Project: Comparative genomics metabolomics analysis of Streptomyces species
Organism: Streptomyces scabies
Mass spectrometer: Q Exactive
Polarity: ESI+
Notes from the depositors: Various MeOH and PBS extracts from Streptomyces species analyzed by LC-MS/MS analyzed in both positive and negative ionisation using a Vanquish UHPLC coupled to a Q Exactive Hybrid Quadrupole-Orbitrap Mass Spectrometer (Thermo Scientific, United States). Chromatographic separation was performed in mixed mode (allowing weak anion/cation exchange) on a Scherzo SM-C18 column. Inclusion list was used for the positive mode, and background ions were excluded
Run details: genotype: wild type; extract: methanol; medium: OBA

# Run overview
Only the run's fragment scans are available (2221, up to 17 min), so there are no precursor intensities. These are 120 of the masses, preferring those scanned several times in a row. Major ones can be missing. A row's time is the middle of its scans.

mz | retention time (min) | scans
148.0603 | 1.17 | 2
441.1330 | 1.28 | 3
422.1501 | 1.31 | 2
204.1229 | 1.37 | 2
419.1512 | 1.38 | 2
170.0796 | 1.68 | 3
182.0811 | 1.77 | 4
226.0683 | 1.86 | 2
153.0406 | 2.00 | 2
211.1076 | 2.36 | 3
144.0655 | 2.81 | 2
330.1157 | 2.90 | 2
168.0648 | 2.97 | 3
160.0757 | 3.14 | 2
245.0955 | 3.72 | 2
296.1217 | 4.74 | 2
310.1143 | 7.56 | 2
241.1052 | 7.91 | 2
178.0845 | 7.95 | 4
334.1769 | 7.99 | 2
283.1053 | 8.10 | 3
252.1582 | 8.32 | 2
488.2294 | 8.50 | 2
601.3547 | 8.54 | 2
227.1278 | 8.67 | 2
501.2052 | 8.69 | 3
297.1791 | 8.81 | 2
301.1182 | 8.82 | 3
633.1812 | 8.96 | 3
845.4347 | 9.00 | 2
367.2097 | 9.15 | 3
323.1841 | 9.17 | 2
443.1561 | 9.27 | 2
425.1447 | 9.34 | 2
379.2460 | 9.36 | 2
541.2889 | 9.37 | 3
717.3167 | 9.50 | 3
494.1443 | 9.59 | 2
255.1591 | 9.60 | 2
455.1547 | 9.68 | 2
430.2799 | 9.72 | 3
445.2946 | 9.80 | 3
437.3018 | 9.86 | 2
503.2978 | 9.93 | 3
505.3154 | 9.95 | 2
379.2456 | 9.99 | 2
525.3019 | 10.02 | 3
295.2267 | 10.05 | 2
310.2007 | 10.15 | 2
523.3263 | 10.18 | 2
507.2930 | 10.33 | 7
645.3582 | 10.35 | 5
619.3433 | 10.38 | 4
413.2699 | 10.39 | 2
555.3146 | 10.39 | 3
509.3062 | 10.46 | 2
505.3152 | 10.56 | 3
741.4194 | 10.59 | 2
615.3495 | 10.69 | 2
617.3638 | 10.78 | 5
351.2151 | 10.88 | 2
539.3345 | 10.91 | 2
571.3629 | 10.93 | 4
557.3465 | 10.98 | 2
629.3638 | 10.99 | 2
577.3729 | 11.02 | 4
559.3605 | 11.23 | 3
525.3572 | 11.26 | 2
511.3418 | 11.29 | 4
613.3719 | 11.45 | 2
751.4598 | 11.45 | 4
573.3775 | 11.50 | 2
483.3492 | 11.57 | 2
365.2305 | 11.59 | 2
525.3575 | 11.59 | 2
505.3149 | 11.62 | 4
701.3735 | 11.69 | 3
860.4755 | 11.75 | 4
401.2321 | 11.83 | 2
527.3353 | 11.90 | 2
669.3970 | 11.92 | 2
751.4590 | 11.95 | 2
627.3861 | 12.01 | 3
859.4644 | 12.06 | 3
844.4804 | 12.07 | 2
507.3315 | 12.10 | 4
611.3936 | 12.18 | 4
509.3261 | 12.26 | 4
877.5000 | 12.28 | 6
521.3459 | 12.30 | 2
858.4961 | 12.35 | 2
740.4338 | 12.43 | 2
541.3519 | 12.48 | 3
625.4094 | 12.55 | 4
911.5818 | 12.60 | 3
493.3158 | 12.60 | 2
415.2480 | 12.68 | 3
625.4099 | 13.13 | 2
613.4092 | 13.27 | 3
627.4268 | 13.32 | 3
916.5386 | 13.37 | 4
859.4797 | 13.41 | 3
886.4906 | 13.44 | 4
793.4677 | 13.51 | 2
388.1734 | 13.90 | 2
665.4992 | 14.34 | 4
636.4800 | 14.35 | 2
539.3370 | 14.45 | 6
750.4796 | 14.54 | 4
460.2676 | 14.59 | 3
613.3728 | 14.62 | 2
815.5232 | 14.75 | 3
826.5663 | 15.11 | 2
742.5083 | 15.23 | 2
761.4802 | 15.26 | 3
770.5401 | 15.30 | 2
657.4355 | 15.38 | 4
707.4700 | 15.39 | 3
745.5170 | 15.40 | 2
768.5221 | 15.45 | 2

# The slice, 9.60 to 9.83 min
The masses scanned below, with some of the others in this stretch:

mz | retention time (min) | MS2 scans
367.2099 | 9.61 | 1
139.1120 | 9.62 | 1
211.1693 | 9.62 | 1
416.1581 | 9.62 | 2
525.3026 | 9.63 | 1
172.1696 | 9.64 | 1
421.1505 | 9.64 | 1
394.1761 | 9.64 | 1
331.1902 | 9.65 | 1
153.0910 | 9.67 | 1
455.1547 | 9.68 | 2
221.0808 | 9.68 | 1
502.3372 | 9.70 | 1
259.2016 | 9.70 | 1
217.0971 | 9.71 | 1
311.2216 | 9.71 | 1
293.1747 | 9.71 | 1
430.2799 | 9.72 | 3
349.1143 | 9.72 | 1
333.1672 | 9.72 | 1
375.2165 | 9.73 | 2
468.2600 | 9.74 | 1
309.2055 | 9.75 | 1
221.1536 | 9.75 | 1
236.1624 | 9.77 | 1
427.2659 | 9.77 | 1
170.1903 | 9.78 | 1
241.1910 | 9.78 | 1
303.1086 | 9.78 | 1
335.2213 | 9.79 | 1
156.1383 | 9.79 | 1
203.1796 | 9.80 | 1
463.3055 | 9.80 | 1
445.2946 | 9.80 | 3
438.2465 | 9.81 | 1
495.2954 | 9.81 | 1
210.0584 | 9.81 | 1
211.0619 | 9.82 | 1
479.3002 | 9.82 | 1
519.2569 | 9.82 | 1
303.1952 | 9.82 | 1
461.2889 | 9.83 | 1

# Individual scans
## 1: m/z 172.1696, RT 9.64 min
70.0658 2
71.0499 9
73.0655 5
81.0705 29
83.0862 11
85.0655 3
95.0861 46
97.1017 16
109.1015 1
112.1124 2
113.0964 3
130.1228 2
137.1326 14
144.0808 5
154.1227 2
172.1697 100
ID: Composition C10H22NO+; not identified further. Estimated probability 1.00.
Assigned peaks:
  172.1697 C10H22NO+ (precursor)
  137.1326 C10H17+
  130.1228 C7H16NO+
  113.0964 C7H13O+
  112.1124 C7H14N+
  97.1017 C7H13+
  95.0861 C7H11+
  85.0655 C5H9O+
  83.0862 C6H11+
  81.0705 C6H9+
  73.0655 C4H9O+
  71.0499 C4H7O+

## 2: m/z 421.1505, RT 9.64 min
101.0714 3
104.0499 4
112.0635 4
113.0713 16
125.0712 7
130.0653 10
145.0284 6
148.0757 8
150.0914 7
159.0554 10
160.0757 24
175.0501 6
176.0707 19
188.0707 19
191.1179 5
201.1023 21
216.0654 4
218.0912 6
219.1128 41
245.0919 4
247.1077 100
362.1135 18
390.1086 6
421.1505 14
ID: Composition C22H21N4O5+; not identified further. Estimated probability 1.00. Class: Carboxylic acids and derivatives.
Assigned peaks:
  421.1505 C22H21N4O5+ (precursor)
  390.1086 C21H16N3O5+
  362.1135 C20H16N3O4+
  247.1077 C13H15N2O3+
  245.0919 C13H13N2O3+
  219.1128 C12H15N2O2+
  216.0654 C12H10NO3+
  201.1023 C12H13N2O+
  191.1179 C11H15N2O+
  188.0707 C11H10NO2+
  176.0707 C10H10NO2+
  175.0501 C9H7N2O2+
  160.0757 C10H10NO+
  159.0554 C9H7N2O+
  150.0914 C9H12NO+
  148.0757 C9H10NO+
  145.0284 C9H5O2+
  130.0653 C9H8N+
  125.0712 C6H9N2O+
  113.0713 C5H9N2O+

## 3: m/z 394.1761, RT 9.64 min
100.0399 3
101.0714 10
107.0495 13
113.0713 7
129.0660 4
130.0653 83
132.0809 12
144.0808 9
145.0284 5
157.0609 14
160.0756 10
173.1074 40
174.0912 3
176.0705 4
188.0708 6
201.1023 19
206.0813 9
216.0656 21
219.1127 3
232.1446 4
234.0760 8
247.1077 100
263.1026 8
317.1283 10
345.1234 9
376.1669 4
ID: [M+H]+ of C22H23N3O4; a weak lead is p-Thaxtomin A, CN1C(=O)C(O)(Cc2cccc(O)c2)N(C)C(=O)C1Cc1c[nH]c2ccccc12 or something close to it. Estimated probability 0.50. Class: Carboxylic acids and derivatives.
Candidates for C22H23N3O4 [M+H]+, with the chance of each:
  p-Thaxtomin A, CN1C(=O)C(O)(Cc2cccc(O)c2)N(C)C(=O)C1Cc1c[nH]c2ccccc12 0.13
  something else 0.87
Assigned peaks:
  376.1669 C22H22N3O3+
  345.1234 C21H17N2O3+
  317.1283 C20H17N2O2+
  263.1026 C13H15N2O4+
  247.1077 C13H15N2O3+
  234.0760 C12H12NO4+
  232.1446 C13H18N3O+
  216.0656 C12H10NO3+
  206.0813 C11H12NO3+
  201.1023 C12H13N2O+
  188.0708 C11H10NO2+
  176.0705 C10H10NO2+
  173.1074 C11H13N2+
  160.0756 C10H10NO+
  157.0609 C6H9N2O3+
  145.0284 C9H5O2+
  144.0808 C10H10N+
  132.0809 C9H10N+
  130.0653 C9H8N+
  113.0713 C5H9N2O+
  107.0495 C7H7O+
  101.0714 C4H9N2O+

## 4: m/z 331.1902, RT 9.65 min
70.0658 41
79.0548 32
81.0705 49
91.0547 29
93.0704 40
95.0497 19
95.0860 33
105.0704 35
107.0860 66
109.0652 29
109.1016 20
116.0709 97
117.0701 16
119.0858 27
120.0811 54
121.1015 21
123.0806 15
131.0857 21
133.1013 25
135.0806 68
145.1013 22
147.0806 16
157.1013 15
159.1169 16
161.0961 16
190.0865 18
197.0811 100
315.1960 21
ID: By mass alone: 161.0961 C11H13O+, 159.1169 C12H15+, 157.1013 C12H13+, 145.1013 C11H13+, 135.0806 C9H11O+, 133.1013 C10H13+, 131.0857 C10H11+, 123.0806 C8H11O+, 121.1015 C9H13+, 120.0811 C8H10N+, 119.0858 C9H11+, 117.0701 C9H9+, 116.0709 C5H10NO2+, 109.1016 C8H13+, 109.0652 C7H9O+, 107.0860 C8H11+, 105.0704 C8H9+, 95.0860 C7H11+, 95.0497 C6H7O+, 93.0704 C7H9+, 91.0547 C7H7+.

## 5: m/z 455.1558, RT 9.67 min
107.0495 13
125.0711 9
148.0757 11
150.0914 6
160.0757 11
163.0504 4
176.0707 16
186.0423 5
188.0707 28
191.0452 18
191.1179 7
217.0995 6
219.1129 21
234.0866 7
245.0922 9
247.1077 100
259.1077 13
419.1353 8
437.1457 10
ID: Putatively 3,4-Dihydroxyphenyl-thaxtomin A (C22H22N4O7, [M+H]+): CN1C(=O)C(O)(Cc2ccc(O)c(O)c2)N(C)C(=O)C1Cc1c[nH]c2cccc([N+](=O)[O-])c12. Class: Organic acids and derivatives > Carboxylic acids and derivatives.
Assigned peaks:
  437.1457 C22H21N4O6+
  419.1353 C22H19N4O5+
  259.1077 C14H15N2O3+
  247.1077 C13H15N2O3+
  245.0922 C13H13N2O3+
  219.1129 C12H15N2O2+
  191.1179 C11H15N2O+
  191.0452 C9H7N2O3+
  188.0707 C11H10NO2+
  176.0707 C10H10NO2+
  163.0504 C8H7N2O2+ (*c1c[nH]c2cccc([N+](=O)[O-])c12)
  160.0757 C10H10NO+
  150.0914 C9H12NO+
  148.0757 C9H10NO+
  125.0711 C6H9N2O+
  107.0495 C7H7O+ hydroxybenzyl

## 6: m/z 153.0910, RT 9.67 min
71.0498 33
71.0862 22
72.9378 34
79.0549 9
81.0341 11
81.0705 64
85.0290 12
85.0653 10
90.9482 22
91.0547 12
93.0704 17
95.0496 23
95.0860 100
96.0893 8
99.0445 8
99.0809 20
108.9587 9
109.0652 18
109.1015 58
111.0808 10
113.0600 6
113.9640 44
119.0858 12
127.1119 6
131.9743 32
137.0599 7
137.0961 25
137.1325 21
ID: Composition C9H13O2+; not identified further. Estimated probability 1.00.
Candidates, with the chance of each:
  Cc1ccc(C(C)CC=O)o1 as [M+H]+ 0.05
  4-methoxy-2-propyl-2,3-dihydropyran-6-one, CCCC1CC(OC)=CC(=O)O1 as [M+H-H2O]+ 0.04
  4-hydroxybut-2-enyl 2-methylbut-2-enoate, CC=C(C)C(=O)OCC=CCO as [M+H-H2O]+ 0.04
  something else 0.87
Assigned peaks:
  137.0599 C8H9O2+
  113.0600 C6H9O2+
  111.0808 C7H11O+
  109.1015 C8H13+
  109.0652 C7H9O+
  99.0809 C6H11O+
  99.0445 C5H7O2+
  95.0860 C7H11+
  95.0496 C6H7O+
  93.0704 C7H9+
  91.0547 C7H7+
  85.0653 C5H9O+
  85.0290 C4H5O2+
  81.0705 C6H9+
  81.0341 C5H5O+
  79.0549 C6H7+
  71.0862 C5H11+
  71.0498 C4H7O+

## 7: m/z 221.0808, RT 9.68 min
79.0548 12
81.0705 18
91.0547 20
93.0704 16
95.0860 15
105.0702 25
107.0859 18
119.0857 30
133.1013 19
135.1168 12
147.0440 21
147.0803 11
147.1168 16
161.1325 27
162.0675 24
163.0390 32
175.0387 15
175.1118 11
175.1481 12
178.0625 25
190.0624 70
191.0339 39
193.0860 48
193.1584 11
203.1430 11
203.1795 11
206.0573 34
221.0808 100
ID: Composition C12H13O4+; not identified further. Estimated probability 1.00.
Assigned peaks:
  221.0808 C12H13O4+ (precursor)
  206.0573 C11H10O4+•
  193.0860 C11H13O3+
  191.0339 C10H7O4+
  190.0624 C11H10O3+•
  178.0625 C10H10O3+•
  175.0387 C10H7O3+
  163.0390 C9H7O3+
  162.0675 C10H10O2+•
  147.0803 C10H11O+
  147.0440 C9H7O2+
  133.1013 C10H13+
  119.0857 C9H11+
  107.0859 C8H11+
  105.0702 C8H9+
  93.0704 C7H9+
  91.0547 C7H7+
  81.0705 C6H9+
  79.0548 C6H7+

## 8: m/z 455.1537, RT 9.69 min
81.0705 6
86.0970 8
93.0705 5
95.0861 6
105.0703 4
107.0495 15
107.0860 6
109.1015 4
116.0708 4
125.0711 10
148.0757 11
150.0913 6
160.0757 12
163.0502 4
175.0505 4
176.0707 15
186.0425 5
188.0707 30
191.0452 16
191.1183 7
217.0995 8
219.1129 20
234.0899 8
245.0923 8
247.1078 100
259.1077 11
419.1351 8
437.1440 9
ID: By mass alone: 160.0757 C10H10NO+, 150.0913 C9H12NO+, 125.0711 C6H9N2O+, 107.0860 C8H11+, 107.0495 C7H7O+, 95.0861 C7H11+, 86.0970 C5H12N+, 81.0705 C6H9+. Formula candidates: C15H28N4O10P+ 0.21.

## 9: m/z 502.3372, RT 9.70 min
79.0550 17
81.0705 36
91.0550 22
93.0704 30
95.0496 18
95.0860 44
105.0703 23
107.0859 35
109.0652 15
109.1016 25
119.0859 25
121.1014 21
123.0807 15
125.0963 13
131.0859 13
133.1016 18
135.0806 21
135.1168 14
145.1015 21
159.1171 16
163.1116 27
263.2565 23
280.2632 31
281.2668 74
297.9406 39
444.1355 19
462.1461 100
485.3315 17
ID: Tentative composition C26H48NO8+. Estimated probability 0.80.
Assigned peaks:
  280.2632 C18H34NO+
  163.1116 C11H15O+
  159.1171 C12H15+
  145.1015 C11H13+
  135.1168 C10H15+
  135.0806 C9H11O+
  133.1016 C10H13+
  131.0859 C10H11+
  125.0963 C8H13O+
  123.0807 C8H11O+
  121.1014 C9H13+
  119.0859 C9H11+
  109.1016 C8H13+
  109.0652 C7H9O+
  107.0859 C8H11+
  105.0703 C8H9+
  95.0860 C7H11+
  95.0496 C6H7O+
  93.0704 C7H9+
  91.0550 C7H7+
  81.0705 C6H9+
  79.0550 C6H7+

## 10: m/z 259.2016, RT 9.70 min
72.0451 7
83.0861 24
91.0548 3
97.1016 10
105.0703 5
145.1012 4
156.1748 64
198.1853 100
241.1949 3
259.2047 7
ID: Likely formula C13H26N2O3 ([M+H]+, ion C13H27N2O3+). Estimated probability 0.78.
Assigned peaks:
  259.2047 C13H27N2O3+ (precursor)
  198.1853 C12H24NO+
  156.1748 C10H22N+
  105.0703 C8H9+
  97.1016 C7H13+
  83.0861 C6H11+
  72.0451 C3H6NO+

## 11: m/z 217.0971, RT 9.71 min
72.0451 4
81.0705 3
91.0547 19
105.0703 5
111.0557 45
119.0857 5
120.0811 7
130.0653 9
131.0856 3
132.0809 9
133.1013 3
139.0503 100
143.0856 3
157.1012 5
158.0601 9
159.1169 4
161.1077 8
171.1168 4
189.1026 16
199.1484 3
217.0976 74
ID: Likely formula C12H12N2O2 ([M+H]+, ion C12H13N2O2+). Estimated probability 0.84.
Assigned peaks:
  217.0976 C12H13N2O2+ (precursor)
  189.1026 C11H13N2O+
  161.1077 C10H13N2+
  158.0601 C10H8NO+
  139.0503 C6H7N2O2+
  132.0809 C9H10N+
  130.0653 C9H8N+
  120.0811 C8H10N+
  119.0857 C9H11+
  111.0557 C5H7N2O+
  105.0703 C8H9+
  91.0547 C7H7+

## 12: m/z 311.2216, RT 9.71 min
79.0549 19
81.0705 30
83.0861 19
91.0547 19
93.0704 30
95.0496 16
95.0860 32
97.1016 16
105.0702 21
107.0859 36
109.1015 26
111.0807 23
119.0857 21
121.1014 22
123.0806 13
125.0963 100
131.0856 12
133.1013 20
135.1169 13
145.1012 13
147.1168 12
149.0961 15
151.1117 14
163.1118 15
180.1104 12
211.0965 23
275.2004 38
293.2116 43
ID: Composition C18H31O4+; not identified further. Estimated probability 1.00. Class: Fatty Acyls.
Assigned peaks:
  293.2116 C18H29O3+
  275.2004 C18H27O2+
  211.0965 C11H15O4+
  163.1118 C11H15O+
  151.1117 C10H15O+
  149.0961 C10H13O+
  147.1168 C11H15+
  145.1012 C11H13+
  135.1169 C10H15+
  133.1013 C10H13+
  131.0856 C10H11+
  125.0963 C8H13O+
  123.0806 C8H11O+
  121.1014 C9H13+
  119.0857 C9H11+
  111.0807 C7H11O+
  109.1015 C8H13+
  107.0859 C8H11+
  105.0702 C8H9+
  97.1016 C7H13+
  95.0860 C7H11+
  95.0496 C6H7O+
  93.0704 C7H9+
  91.0547 C7H7+
  83.0861 C6H11+
  81.0705 C6H9+
  79.0549 C6H7+

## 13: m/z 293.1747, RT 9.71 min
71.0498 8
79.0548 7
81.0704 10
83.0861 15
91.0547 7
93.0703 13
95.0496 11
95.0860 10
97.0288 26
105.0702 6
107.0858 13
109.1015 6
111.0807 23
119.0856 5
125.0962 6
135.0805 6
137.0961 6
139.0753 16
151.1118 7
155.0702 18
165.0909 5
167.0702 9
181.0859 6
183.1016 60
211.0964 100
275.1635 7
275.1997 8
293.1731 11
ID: Composition C17H25O4+; not identified further. Estimated probability 0.99.
Assigned peaks:
  293.1731 C17H25O4+ (precursor)
  211.0964 C11H15O4+
  183.1016 C10H15O3+
  181.0859 C10H13O3+
  167.0702 C9H11O3+
  165.0909 C10H13O2+
  155.0702 C8H11O3+
  151.1118 C10H15O+
  139.0753 C8H11O2+
  137.0961 C9H13O+
  135.0805 C9H11O+
  125.0962 C8H13O+
  119.0856 C9H11+
  111.0807 C7H11O+
  109.1015 C8H13+
  107.0858 C8H11+
  105.0702 C8H9+
  97.0288 C5H5O2+
  95.0860 C7H11+
  95.0496 C6H7O+
  93.0703 C7H9+
  91.0547 C7H7+
  83.0861 C6H11+
  81.0704 C6H9+
  79.0548 C6H7+
  71.0498 C4H7O+

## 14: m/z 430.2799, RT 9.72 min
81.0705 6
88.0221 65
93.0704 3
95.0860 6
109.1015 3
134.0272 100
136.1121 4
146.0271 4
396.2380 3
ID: Tentative composition C22H40NO7+. This spectrum alone may not be enough to confirm it. Much of the strong signal is not assigned to this ion.

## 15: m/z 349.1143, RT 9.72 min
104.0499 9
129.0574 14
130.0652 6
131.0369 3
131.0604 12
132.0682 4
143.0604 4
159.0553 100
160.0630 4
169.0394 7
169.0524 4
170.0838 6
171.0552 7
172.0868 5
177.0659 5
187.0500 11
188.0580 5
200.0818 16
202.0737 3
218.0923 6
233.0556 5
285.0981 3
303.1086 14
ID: Likely formula C15H16N4O6 ([M+H]+, ion C15H17N4O6+). Estimated probability 0.94.
Assigned peaks:
  303.1086 C14H15N4O4+
  233.0556 C11H9N2O4+
  218.0923 C11H12N3O2+
  200.0818 C11H10N3O+
  187.0500 C10H7N2O2+
  177.0659 C9H9N2O2+
  172.0868 C10H10N3+
  171.0552 C10H7N2O+
  159.0553 C9H7N2O+
  143.0604 C9H7N2+
  131.0604 C8H7N2+
  130.0652 C9H8N+
  129.0574 C9H7N+•
  104.0499 C7H6N+

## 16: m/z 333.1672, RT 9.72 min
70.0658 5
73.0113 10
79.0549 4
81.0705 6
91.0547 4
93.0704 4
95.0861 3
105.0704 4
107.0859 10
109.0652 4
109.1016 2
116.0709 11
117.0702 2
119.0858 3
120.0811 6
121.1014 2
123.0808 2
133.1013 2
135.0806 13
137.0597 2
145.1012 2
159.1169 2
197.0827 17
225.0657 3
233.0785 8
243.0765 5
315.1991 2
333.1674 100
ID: By mass alone: 159.1169 C12H15+, 145.1012 C11H13+, 135.0806 C9H11O+, 133.1013 C10H13+, 123.0808 C8H11O+, 121.1014 C9H13+, 120.0811 C8H10N+, 119.0858 C9H11+, 117.0702 C9H9+, 116.0709 C5H10NO2+, 109.1016 C8H13+, 109.0652 C7H9O+, 107.0859 C8H11+, 105.0704 C8H9+, 95.0861 C7H11+, 93.0704 C7H9+, 91.0547 C7H7+.

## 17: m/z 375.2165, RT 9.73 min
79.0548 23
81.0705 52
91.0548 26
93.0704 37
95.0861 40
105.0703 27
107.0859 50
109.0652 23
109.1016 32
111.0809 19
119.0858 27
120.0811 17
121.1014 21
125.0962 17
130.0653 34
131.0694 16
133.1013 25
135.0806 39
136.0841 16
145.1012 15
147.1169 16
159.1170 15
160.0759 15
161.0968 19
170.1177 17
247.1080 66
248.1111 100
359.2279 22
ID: By mass alone: 170.1177 C9H16NO2+, 159.1170 C12H15+, 147.1169 C11H15+, 145.1012 C11H13+, 135.0806 C9H11O+, 133.1013 C10H13+, 130.0653 C9H8N+, 125.0962 C8H13O+, 121.1014 C9H13+, 120.0811 C8H10N+, 119.0858 C9H11+, 111.0809 C7H11O+, 109.1016 C8H13+, 109.0652 C7H9O+, 107.0859 C8H11+, 105.0703 C8H9+, 95.0861 C7H11+, 93.0704 C7H9+, 91.0548 C7H7+, 79.0548 C6H7+.

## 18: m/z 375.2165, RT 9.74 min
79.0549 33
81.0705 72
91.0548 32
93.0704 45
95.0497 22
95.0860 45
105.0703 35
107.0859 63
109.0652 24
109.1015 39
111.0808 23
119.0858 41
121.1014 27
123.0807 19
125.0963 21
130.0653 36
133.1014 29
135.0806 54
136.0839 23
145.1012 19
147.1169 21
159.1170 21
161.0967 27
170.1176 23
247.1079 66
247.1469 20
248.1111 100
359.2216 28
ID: By mass alone: 170.1176 C9H16NO2+, 159.1170 C12H15+, 147.1169 C11H15+, 145.1012 C11H13+, 135.0806 C9H11O+, 133.1014 C10H13+, 130.0653 C9H8N+, 125.0963 C8H13O+, 123.0807 C8H11O+, 121.1014 C9H13+, 119.0858 C9H11+, 111.0808 C7H11O+, 109.1015 C8H13+, 109.0652 C7H9O+, 107.0859 C8H11+, 105.0703 C8H9+, 95.0860 C7H11+, 95.0497 C6H7O+, 93.0704 C7H9+, 91.0548 C7H7+, 81.0705 C6H9+.

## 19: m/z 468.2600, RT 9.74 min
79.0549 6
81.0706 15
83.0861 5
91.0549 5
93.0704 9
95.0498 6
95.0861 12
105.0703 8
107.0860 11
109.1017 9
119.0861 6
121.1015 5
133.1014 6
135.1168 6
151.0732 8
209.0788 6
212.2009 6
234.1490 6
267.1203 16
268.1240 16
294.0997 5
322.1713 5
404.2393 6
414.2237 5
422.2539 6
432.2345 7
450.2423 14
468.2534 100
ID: By mass alone: 135.1168 C10H15+, 133.1014 C10H13+, 121.1015 C9H13+, 119.0861 C9H11+, 109.1017 C8H13+, 107.0860 C8H11+, 105.0703 C8H9+, 95.0861 C7H11+, 95.0498 C6H7O+, 93.0704 C7H9+, 83.0861 C6H11+.

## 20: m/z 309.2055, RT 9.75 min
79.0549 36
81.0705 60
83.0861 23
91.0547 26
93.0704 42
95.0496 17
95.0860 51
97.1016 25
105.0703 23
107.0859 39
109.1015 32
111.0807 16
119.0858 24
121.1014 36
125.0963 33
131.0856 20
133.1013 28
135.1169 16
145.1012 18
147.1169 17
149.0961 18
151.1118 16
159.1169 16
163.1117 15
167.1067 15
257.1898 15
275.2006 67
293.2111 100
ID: Composition C18H29O4+; not identified further. Estimated probability 0.99.
Assigned peaks:
  167.1067 C10H15O2+
  163.1117 C11H15O+
  159.1169 C12H15+
  151.1118 C10H15O+
  149.0961 C10H13O+
  147.1169 C11H15+
  145.1012 C11H13+
  135.1169 C10H15+
  133.1013 C10H13+
  131.0856 C10H11+
  125.0963 C8H13O+
  121.1014 C9H13+
  119.0858 C9H11+
  111.0807 C7H11O+
  109.1015 C8H13+
  107.0859 C8H11+
  105.0703 C8H9+
  97.1016 C7H13+
  95.0860 C7H11+
  95.0496 C6H7O+
  93.0704 C7H9+
  91.0547 C7H7+
  83.0861 C6H11+
  81.0705 C6H9+
  79.0549 C6H7+

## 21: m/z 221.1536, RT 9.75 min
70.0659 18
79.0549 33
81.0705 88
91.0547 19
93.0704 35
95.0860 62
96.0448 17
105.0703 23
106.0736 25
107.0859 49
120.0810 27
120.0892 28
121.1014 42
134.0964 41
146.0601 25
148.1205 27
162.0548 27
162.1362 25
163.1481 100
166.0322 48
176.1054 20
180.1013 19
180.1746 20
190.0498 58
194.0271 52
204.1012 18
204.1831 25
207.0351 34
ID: By mass alone: 163.1481 C12H19+, 121.1014 C9H13+, 107.0859 C8H11+, 105.0703 C8H9+, 95.0860 C7H11+, 93.0704 C7H9+, 91.0547 C7H7+, 81.0705 C6H9+.

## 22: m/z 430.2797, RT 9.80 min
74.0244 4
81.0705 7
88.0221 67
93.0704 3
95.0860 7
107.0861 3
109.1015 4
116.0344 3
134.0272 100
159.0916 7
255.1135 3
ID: Tentative composition C22H40NO7+. This ion alone may not settle the call. Much of the strong signal is not assigned to this ion.

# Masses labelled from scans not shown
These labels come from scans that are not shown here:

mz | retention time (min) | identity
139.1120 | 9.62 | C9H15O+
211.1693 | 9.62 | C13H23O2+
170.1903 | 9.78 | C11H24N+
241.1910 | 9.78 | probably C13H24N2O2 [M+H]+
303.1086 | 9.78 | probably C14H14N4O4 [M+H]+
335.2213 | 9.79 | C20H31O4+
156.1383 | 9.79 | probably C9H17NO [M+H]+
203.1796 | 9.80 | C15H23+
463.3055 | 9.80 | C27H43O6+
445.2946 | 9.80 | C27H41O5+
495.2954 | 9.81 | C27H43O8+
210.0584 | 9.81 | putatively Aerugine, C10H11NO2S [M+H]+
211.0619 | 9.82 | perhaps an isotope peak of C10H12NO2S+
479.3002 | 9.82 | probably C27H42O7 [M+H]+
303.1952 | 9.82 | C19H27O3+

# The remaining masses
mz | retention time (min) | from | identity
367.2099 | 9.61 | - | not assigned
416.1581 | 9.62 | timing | probably [M+Na]+ of the molecule that gives 394.1761 (tentatively p-Thaxtomin A or an isomer)
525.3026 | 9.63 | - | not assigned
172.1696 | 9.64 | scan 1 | C10H22NO+
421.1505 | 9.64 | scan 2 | C22H21N4O5+
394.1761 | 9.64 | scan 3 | tentatively p-Thaxtomin A or an isomer, C22H23N3O4 [M+H]+
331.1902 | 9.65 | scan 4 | not assigned
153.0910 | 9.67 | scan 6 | C9H13O2+
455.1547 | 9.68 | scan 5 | putatively 3,4-Dihydroxyphenyl-thaxtomin A, C22H22N4O7 [M+H]+
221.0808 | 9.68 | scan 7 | C12H13O4+
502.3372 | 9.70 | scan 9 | tentatively C26H48NO8+
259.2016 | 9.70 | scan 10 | probably C13H26N2O3 [M+H]+
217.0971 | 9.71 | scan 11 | probably C12H12N2O2 [M+H]+
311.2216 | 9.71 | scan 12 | C18H31O4+
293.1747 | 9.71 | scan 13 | C17H25O4+
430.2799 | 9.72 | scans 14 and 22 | tentatively C22H40NO7+ (the spectrum may be mixed)
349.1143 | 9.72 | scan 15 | probably C15H16N4O6 [M+H]+
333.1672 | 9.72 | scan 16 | not assigned
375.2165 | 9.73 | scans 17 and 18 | not assigned
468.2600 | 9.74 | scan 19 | not assigned
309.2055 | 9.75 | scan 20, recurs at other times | C18H29O4+ (perhaps background, or a peak's tail)
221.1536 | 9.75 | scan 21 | not assigned
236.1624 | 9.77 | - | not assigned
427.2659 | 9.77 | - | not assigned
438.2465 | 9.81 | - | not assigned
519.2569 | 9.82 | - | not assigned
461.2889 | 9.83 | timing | probably [M+H-H2O]+ of the molecule that gives 479.3002 (C27H42O7)

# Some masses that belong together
- At 9.64 min, 2 masses probably come from one molecule, tentatively p-Thaxtomin A or an isomer (C22H23N3O4): 394.1761 [M+H]+ and 416.1581 [M+Na]+.
- At 9.82 min, 2 masses probably come from one molecule, C27H42O7: 479.3002 [M+H]+ and 461.2889 [M+H-H2O]+.